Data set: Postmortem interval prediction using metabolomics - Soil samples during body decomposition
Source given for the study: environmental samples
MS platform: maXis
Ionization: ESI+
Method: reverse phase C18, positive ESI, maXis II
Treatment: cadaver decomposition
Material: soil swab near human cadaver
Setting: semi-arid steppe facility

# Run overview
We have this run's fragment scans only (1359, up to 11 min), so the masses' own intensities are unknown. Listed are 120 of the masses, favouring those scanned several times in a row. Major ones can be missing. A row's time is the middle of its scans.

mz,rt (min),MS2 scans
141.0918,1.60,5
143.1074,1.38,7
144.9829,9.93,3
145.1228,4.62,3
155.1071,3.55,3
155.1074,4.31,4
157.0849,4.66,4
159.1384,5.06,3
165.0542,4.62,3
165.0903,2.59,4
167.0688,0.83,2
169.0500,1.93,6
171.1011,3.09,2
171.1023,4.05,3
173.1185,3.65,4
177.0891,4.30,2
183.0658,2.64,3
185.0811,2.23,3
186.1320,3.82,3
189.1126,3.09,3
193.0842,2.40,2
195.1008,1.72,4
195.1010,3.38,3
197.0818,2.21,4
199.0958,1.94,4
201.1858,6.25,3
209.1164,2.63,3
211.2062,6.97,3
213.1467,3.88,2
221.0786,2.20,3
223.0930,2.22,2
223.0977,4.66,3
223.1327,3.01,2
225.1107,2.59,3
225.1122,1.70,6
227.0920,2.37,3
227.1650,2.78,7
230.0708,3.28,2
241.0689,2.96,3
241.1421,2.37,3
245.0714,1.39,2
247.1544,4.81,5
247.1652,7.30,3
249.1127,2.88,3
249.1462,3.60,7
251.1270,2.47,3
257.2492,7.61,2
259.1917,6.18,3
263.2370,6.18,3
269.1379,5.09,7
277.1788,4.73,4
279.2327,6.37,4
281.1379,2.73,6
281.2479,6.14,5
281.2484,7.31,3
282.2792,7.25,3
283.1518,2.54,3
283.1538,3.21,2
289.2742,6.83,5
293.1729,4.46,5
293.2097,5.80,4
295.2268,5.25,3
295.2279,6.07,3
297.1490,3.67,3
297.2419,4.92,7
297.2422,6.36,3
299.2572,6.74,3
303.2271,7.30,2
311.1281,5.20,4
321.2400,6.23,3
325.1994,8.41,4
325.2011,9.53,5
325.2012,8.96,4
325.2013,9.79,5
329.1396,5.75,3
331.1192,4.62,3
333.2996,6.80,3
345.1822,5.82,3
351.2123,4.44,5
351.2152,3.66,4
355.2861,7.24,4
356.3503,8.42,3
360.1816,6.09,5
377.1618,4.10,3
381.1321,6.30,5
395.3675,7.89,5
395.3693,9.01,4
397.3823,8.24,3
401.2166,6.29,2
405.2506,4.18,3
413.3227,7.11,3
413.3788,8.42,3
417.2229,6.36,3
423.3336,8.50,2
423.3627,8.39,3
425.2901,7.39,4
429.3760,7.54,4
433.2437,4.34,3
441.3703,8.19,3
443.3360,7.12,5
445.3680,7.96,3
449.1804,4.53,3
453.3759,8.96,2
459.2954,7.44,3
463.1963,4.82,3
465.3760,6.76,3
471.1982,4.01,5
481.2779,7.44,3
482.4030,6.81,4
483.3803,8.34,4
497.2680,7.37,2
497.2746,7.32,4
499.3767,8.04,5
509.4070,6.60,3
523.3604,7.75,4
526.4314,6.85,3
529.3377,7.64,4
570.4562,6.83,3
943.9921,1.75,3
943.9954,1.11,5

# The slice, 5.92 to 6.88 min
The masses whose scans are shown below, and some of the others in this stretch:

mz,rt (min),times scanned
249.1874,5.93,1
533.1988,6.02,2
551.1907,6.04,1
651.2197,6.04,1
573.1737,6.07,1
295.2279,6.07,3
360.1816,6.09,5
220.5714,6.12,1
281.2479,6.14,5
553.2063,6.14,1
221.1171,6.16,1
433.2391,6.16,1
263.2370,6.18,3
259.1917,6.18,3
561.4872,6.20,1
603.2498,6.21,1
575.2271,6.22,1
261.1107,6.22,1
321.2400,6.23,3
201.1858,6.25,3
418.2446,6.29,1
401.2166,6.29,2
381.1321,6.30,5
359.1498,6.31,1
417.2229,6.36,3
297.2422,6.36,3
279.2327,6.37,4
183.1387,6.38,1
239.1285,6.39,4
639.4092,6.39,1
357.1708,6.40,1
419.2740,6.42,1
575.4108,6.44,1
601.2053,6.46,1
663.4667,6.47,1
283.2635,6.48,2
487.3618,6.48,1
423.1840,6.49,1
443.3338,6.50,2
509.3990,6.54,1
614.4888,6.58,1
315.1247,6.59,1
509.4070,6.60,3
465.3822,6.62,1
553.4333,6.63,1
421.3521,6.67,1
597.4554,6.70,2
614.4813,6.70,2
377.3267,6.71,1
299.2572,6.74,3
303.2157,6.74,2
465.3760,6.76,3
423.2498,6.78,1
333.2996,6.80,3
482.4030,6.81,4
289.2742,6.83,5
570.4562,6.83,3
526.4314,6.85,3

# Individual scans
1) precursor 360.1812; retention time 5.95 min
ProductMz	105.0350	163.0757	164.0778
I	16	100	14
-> Tentatively Di(propylene glycol) dibenzoate, CC(COCC(C)OC(=O)c1ccccc1)OC(=O)c1ccccc1 (C20H22O5, [M+NH4]+). Estimated probability 0.63. Likely class: Benzene and substituted derivatives.
Assigned peaks:
m/z 105.0350 C7H5O+
m/z 163.0757 C10H11O2+
Structure candidates for C20H22O5 [M+NH4]+, most likely first:
Di(propylene glycol) dibenzoate, CC(COCC(C)OC(=O)c1ccccc1)OC(=O)c1ccccc1, p=0.63
2-(2-benzoyloxypropoxy)propyl benzoate, CC(COC(=O)c1ccccc1)OCC(C)OC(=O)c1ccccc1, p=0.14
2-(1-benzoyloxypropan-2-yloxy)propyl benzoate, CC(COC(=O)c1ccccc1)OC(C)COC(=O)c1ccccc1, p=0.06
3-(3-benzoyloxypropoxy)propyl benzoate, O=C(OCCCOCCCOC(=O)c1ccccc1)c1ccccc1, p=0.04
other, p=0.13

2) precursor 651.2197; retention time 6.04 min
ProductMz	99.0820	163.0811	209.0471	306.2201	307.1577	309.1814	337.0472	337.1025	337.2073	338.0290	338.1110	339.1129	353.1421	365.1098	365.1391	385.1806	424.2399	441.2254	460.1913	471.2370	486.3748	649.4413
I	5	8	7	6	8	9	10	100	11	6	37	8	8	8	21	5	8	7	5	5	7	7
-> Ion formula probably C36H36NaO10+. A better scan would help confirm this. Estimated probability 0.62.
Assigned peaks:
m/z 99.0820 C6H11O+
m/z 471.2370 C34H31O2+

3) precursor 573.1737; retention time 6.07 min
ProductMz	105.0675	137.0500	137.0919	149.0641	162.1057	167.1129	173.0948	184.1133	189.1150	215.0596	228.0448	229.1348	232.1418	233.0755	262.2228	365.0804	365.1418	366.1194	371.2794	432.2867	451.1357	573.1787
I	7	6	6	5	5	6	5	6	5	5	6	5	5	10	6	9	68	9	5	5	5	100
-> Ion formula probably C30H30NaO10+. Another ion of the same compound would help confirm this.

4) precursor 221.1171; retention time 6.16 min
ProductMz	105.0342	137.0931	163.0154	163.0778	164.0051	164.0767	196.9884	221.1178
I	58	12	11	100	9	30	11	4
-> Composition C13H17O3+; not identified further. A better scan would help confirm this. Much of the strong signal is not assigned to this ion.

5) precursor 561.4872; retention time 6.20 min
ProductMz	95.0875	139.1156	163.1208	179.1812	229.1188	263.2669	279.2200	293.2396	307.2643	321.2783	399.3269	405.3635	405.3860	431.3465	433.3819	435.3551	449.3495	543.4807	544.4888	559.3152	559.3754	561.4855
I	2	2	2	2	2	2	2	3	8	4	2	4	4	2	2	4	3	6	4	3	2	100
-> Ion formula probably C36H65O4+.

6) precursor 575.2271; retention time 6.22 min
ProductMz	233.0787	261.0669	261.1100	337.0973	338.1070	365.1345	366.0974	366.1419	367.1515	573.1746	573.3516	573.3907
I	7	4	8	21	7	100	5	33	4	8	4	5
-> Likely formula C31H36O9 ([M+Na]+, ion C31H36NaO9+). A better scan would help confirm this. Estimated probability 0.73.

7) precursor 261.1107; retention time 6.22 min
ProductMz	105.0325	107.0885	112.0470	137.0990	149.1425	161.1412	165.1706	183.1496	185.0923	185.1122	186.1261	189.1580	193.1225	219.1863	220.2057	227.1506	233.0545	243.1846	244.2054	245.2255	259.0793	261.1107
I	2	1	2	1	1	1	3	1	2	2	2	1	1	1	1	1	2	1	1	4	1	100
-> Ion formula probably C13H18NaO4+. Another ion of the same compound would help confirm this.

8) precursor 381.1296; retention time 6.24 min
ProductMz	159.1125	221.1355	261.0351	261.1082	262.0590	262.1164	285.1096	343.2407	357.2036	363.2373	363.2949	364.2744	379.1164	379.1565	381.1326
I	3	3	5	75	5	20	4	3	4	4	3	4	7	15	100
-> Ion formula probably C20H22NaO6+. Estimated probability 0.61.
Assigned peaks:
m/z 261.0351 C11H10NaO6+
m/z 261.1082 C13H18NaO4+
m/z 381.1326 C20H22NaO6+ precursor

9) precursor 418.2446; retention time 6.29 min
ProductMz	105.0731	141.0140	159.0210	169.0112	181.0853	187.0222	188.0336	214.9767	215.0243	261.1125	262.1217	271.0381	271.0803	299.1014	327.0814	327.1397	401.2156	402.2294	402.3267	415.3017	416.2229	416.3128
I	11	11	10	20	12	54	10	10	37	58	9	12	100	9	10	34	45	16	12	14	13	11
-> Ion formula probably C20H36NO8+. Another ion of the same compound would help confirm this.

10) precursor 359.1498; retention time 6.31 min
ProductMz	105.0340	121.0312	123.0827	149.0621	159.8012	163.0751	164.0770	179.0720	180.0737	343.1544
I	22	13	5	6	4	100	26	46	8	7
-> Composition C20H23O6+; not identified further. A better scan would help confirm this. Estimated probability 0.91.
Assigned peaks:
m/z 105.0340 C7H5O+
m/z 163.0751 C10H11O2+
m/z 179.0720 C10H11O3+

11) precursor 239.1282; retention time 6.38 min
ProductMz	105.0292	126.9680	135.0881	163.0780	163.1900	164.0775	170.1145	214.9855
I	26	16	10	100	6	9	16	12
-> Composition C13H19O4+; not identified further. A better scan would help confirm this. Much of the strong signal is not assigned to this ion.

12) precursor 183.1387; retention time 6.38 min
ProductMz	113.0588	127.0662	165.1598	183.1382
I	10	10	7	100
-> Composition C11H19O2+; not identified further. A better scan would help confirm this.

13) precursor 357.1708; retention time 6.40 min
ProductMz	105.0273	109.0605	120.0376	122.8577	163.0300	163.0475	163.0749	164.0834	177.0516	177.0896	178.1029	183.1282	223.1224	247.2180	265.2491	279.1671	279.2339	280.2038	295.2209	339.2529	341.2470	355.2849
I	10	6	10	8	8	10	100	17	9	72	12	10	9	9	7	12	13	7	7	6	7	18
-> Ion formula probably C21H25O5+. A better scan would help confirm this. Estimated probability 0.83.
Assigned peaks:
m/z 163.0749 C10H11O2+
m/z 177.0896 C11H13O2+
Structure candidates, most likely first:
Hexahydrocurcumin, COc1cc(CCC(=O)CC(O)CCc2ccc(O)c(OC)c2)ccc1O as [M+H-H2O]+, p=0.23
8-O-methylnodulisporin F, CCCC(=O)c1c(O)ccc(C2CC(C)Oc3cccc(OC)c32)c1O as [M+H]+, p=0.03
other, p=0.74

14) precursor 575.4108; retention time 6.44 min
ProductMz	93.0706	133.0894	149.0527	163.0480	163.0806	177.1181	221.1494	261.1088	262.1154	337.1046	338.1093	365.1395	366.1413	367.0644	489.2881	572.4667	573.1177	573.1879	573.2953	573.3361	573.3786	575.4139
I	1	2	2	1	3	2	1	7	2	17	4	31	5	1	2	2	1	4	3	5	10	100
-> Ion formula probably C29H60NaO9+. Another ion of the same compound would help confirm this.

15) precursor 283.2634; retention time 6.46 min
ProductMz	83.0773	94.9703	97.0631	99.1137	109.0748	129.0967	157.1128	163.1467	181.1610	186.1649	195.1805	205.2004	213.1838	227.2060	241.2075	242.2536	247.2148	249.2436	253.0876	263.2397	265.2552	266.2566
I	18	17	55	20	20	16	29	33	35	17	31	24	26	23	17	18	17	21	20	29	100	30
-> Ion formula probably C18H35O2+. Much of the strong signal is not assigned to this ion.

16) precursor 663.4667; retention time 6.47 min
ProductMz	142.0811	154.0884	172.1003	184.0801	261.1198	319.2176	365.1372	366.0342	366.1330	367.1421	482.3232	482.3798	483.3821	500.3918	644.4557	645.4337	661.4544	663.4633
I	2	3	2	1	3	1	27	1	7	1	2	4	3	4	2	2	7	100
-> Ion formula probably C33H68NaO11+. Another ion of the same compound would help confirm this.

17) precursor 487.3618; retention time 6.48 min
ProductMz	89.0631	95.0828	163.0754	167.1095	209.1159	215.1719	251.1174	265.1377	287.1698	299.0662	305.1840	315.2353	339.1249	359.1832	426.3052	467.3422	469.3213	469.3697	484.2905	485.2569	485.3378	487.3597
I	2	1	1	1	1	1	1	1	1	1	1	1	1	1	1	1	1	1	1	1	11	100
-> Ion formula probably C25H52NaO7+. Another ion of the same compound would help confirm this.

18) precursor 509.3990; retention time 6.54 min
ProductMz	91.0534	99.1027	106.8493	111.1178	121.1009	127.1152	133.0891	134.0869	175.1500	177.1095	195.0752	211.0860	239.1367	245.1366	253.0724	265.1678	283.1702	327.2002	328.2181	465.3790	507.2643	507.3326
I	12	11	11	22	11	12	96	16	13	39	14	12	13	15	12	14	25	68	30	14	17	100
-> Ion formula probably C27H57O8+. A better scan would help confirm this. Much of the strong signal is not assigned to this ion.

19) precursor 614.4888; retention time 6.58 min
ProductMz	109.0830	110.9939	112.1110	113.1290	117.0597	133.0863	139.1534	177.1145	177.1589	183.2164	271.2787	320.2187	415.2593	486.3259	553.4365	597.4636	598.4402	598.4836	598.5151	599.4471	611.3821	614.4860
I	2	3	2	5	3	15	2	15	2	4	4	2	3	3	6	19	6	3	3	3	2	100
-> Ion formula probably C31H68NO10+. A better scan would help confirm this. Estimated probability 0.71.
Assigned peaks:
m/z 133.0863 C6H13O3+
m/z 486.3259 C22H48NO10+
m/z 553.4365 C29H61O9+ loss of C2H7NO
m/z 597.4636 C31H65O10+ loss of NH3
m/z 614.4860 C31H68NO10+ precursor

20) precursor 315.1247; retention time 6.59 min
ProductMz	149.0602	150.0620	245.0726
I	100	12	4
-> [M+H]+ of C18H18O5, probably Diethylene glycol dibenzoate, O=C(OCCOCCOC(=O)c1ccccc1)c1ccccc1. Estimated probability 0.85.
Assigned peaks:
m/z 149.0602 C9H9O2+
Structure candidates for C18H18O5 [M+H]+, most likely first:
Diethylene glycol dibenzoate, O=C(OCCOCCOC(=O)c1ccccc1)c1ccccc1, p=0.85
other, p=0.15

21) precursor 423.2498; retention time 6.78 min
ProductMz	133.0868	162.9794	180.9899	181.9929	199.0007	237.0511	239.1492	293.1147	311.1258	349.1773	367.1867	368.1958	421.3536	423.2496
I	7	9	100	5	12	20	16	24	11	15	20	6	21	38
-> [M+H]+ of C20H39O7P, probably dibutyl 2-dibutoxyphosphorylbutanedioate, CCCCOC(=O)CC(C(=O)OCCCC)P(=O)(OCCCC)OCCCC. Estimated probability 0.75.
Assigned peaks:
m/z 133.0868 C6H13O3+
m/z 162.9794 C4H4O5P+
m/z 180.9899 C4H6O6P+
m/z 237.0511 C8H14O6P+
m/z 293.1147 C12H22O6P+
m/z 311.1258 C12H24O7P+
m/z 349.1773 C16H30O6P+ loss of C4H10O
m/z 367.1867 C16H32O7P+ loss of C4H8
m/z 423.2496 C20H40O7P+ precursor
Structure candidates for C20H39O7P [M+H]+, most likely first:
dibutyl 2-dibutoxyphosphorylbutanedioate, CCCCOC(=O)CC(C(=O)OCCCC)P(=O)(OCCCC)OCCCC, p=0.75
other, p=0.25

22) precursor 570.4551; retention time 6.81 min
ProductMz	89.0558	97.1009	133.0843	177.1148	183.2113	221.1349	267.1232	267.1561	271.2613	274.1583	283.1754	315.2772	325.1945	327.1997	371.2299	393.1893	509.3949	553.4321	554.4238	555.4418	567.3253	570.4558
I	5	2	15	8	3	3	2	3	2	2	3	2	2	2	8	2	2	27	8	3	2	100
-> Composition C29H64NO9+; not identified further. Estimated probability 0.92. Likely class: Organooxygen compounds. A better scan would help confirm this.
Assigned peaks:
m/z 97.1009 C7H13+
m/z 133.0843 C6H13O3+
m/z 183.2113 C13H27+
m/z 221.1349 C17H17+
m/z 267.1561 C15H23O4+
m/z 271.2613 C17H35O2+
m/z 283.1754 C12H27O7+
m/z 327.1997 C14H31O8+
m/z 371.2299 C16H35O9+
m/z 553.4321 C29H61O9+ loss of NH3
m/z 554.4238 C28H60NO9+ loss of CH4
m/z 570.4558 C29H64NO9+ precursor

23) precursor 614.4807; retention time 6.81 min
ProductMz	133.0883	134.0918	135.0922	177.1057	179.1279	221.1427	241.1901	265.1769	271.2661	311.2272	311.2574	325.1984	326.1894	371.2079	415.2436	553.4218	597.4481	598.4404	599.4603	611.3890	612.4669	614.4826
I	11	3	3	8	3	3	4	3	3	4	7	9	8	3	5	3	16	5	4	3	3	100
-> Ion formula probably C31H68NO10+. A better scan would help confirm this.

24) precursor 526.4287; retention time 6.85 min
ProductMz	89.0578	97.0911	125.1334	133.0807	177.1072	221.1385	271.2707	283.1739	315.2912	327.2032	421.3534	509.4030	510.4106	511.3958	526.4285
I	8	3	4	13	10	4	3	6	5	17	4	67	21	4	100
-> Ion formula probably C27H60NO8+. Another ion of the same compound would help confirm this. Estimated probability 0.83.
Assigned peaks:
m/z 125.1334 C9H17+
m/z 283.1739 C12H27O7+
m/z 327.2032 C14H31O8+
m/z 421.3534 C23H49O6+
m/z 509.4030 C27H57O8+ loss of NH3
m/z 526.4285 C27H60NO8+ precursor

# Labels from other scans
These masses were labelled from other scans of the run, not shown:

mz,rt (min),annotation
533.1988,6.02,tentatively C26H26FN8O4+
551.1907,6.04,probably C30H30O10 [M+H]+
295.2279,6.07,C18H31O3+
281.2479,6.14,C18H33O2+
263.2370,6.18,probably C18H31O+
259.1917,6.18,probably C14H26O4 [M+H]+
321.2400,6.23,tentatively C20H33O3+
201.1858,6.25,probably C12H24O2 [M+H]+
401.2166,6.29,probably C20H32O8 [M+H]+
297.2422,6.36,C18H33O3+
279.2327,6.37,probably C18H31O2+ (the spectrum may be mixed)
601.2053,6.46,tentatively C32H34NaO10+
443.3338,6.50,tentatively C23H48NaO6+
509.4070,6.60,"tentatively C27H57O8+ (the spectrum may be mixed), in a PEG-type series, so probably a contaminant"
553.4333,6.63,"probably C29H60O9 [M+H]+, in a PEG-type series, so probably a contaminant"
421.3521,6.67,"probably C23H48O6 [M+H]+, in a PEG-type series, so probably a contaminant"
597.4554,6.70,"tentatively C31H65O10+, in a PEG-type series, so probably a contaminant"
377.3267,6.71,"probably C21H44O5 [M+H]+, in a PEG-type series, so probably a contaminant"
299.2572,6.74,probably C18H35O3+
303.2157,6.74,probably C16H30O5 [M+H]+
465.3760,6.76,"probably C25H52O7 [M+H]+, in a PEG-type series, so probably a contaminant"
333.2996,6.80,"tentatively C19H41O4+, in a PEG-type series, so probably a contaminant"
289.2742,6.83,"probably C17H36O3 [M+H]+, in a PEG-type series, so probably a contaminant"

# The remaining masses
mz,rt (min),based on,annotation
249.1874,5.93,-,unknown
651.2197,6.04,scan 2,tentatively C36H36NaO10+
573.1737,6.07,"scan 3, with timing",probably [M+Na]+ of the molecule that gives 551.1907 (C30H30O10)
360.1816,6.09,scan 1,"tentatively Di(propylene glycol) dibenzoate, C20H22O5 [M+NH4]+, usually a lab contaminant"
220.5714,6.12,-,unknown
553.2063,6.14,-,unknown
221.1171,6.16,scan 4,probably C13H17O3+ (the spectrum may be mixed)
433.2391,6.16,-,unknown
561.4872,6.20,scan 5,tentatively C36H65O4+
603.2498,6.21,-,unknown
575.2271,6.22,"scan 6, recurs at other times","probably C31H36O9 [M+Na]+ (perhaps background, or a peak's tail)"
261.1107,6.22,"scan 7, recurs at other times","tentatively C13H18NaO4+ (perhaps background, or a peak's tail)"
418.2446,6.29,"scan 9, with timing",probably [M+NH4]+ of the molecule that gives 401.2166 (C20H32O8)
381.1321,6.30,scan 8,tentatively C20H22NaO6+
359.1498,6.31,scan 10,probably C20H23O6+
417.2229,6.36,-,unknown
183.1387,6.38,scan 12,probably C11H19O2+
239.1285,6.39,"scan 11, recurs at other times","probably C13H19O4+ (the spectrum may be mixed) (perhaps background, or a peak's tail)"
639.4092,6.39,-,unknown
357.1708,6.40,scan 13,tentatively C21H25O5+
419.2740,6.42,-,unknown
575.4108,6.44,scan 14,tentatively C29H60NaO9+
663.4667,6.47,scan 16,tentatively C33H68NaO11+
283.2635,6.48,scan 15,tentatively C18H35O2+ (the spectrum may be mixed)
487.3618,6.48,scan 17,tentatively C25H52NaO7+
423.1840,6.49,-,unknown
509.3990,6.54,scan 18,"tentatively C27H57O8+ (the spectrum may be mixed), in a PEG-type series, so probably a contaminant"
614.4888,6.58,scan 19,tentatively C31H68NO10+
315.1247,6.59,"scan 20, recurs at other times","likely Diethylene glycol dibenzoate, C18H18O5 [M+H]+, usually a lab contaminant (perhaps background, or a peak's tail)"
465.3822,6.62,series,"likely an ethoxylated polymer, one of a series with steps of C2H4O"
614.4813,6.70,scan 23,"tentatively C31H68NO10+, in a PEG-type series, so probably a contaminant"
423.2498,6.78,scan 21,"likely dibutyl 2-dibutoxyphosphorylbutanedioate, C20H39O7P [M+H]+, usually a lab contaminant"
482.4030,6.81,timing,"probably [M+NH4]+ of the molecule that gives 465.3760 (C25H52O7), in a PEG-type series, so probably a contaminant"
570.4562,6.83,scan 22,"probably C29H64NO9+, in a PEG-type series, so probably a contaminant"
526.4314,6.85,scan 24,"tentatively C27H60NO8+, in a PEG-type series, so probably a contaminant"

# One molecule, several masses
- At 6.04 min, 2 masses probably come from one molecule, C30H30O10: 551.1907 [M+H]+ and 573.1737 [M+Na]+.
- At 6.29 min, 2 masses probably come from one molecule, C20H32O8: 401.2166 [M+H]+ and 418.2446 [M+NH4]+.
- At 6.76 min, 2 masses probably come from one molecule, C25H52O7, in a PEG-type series, so probably a contaminant: 465.3760 [M+H]+ and 482.4030 [M+NH4]+.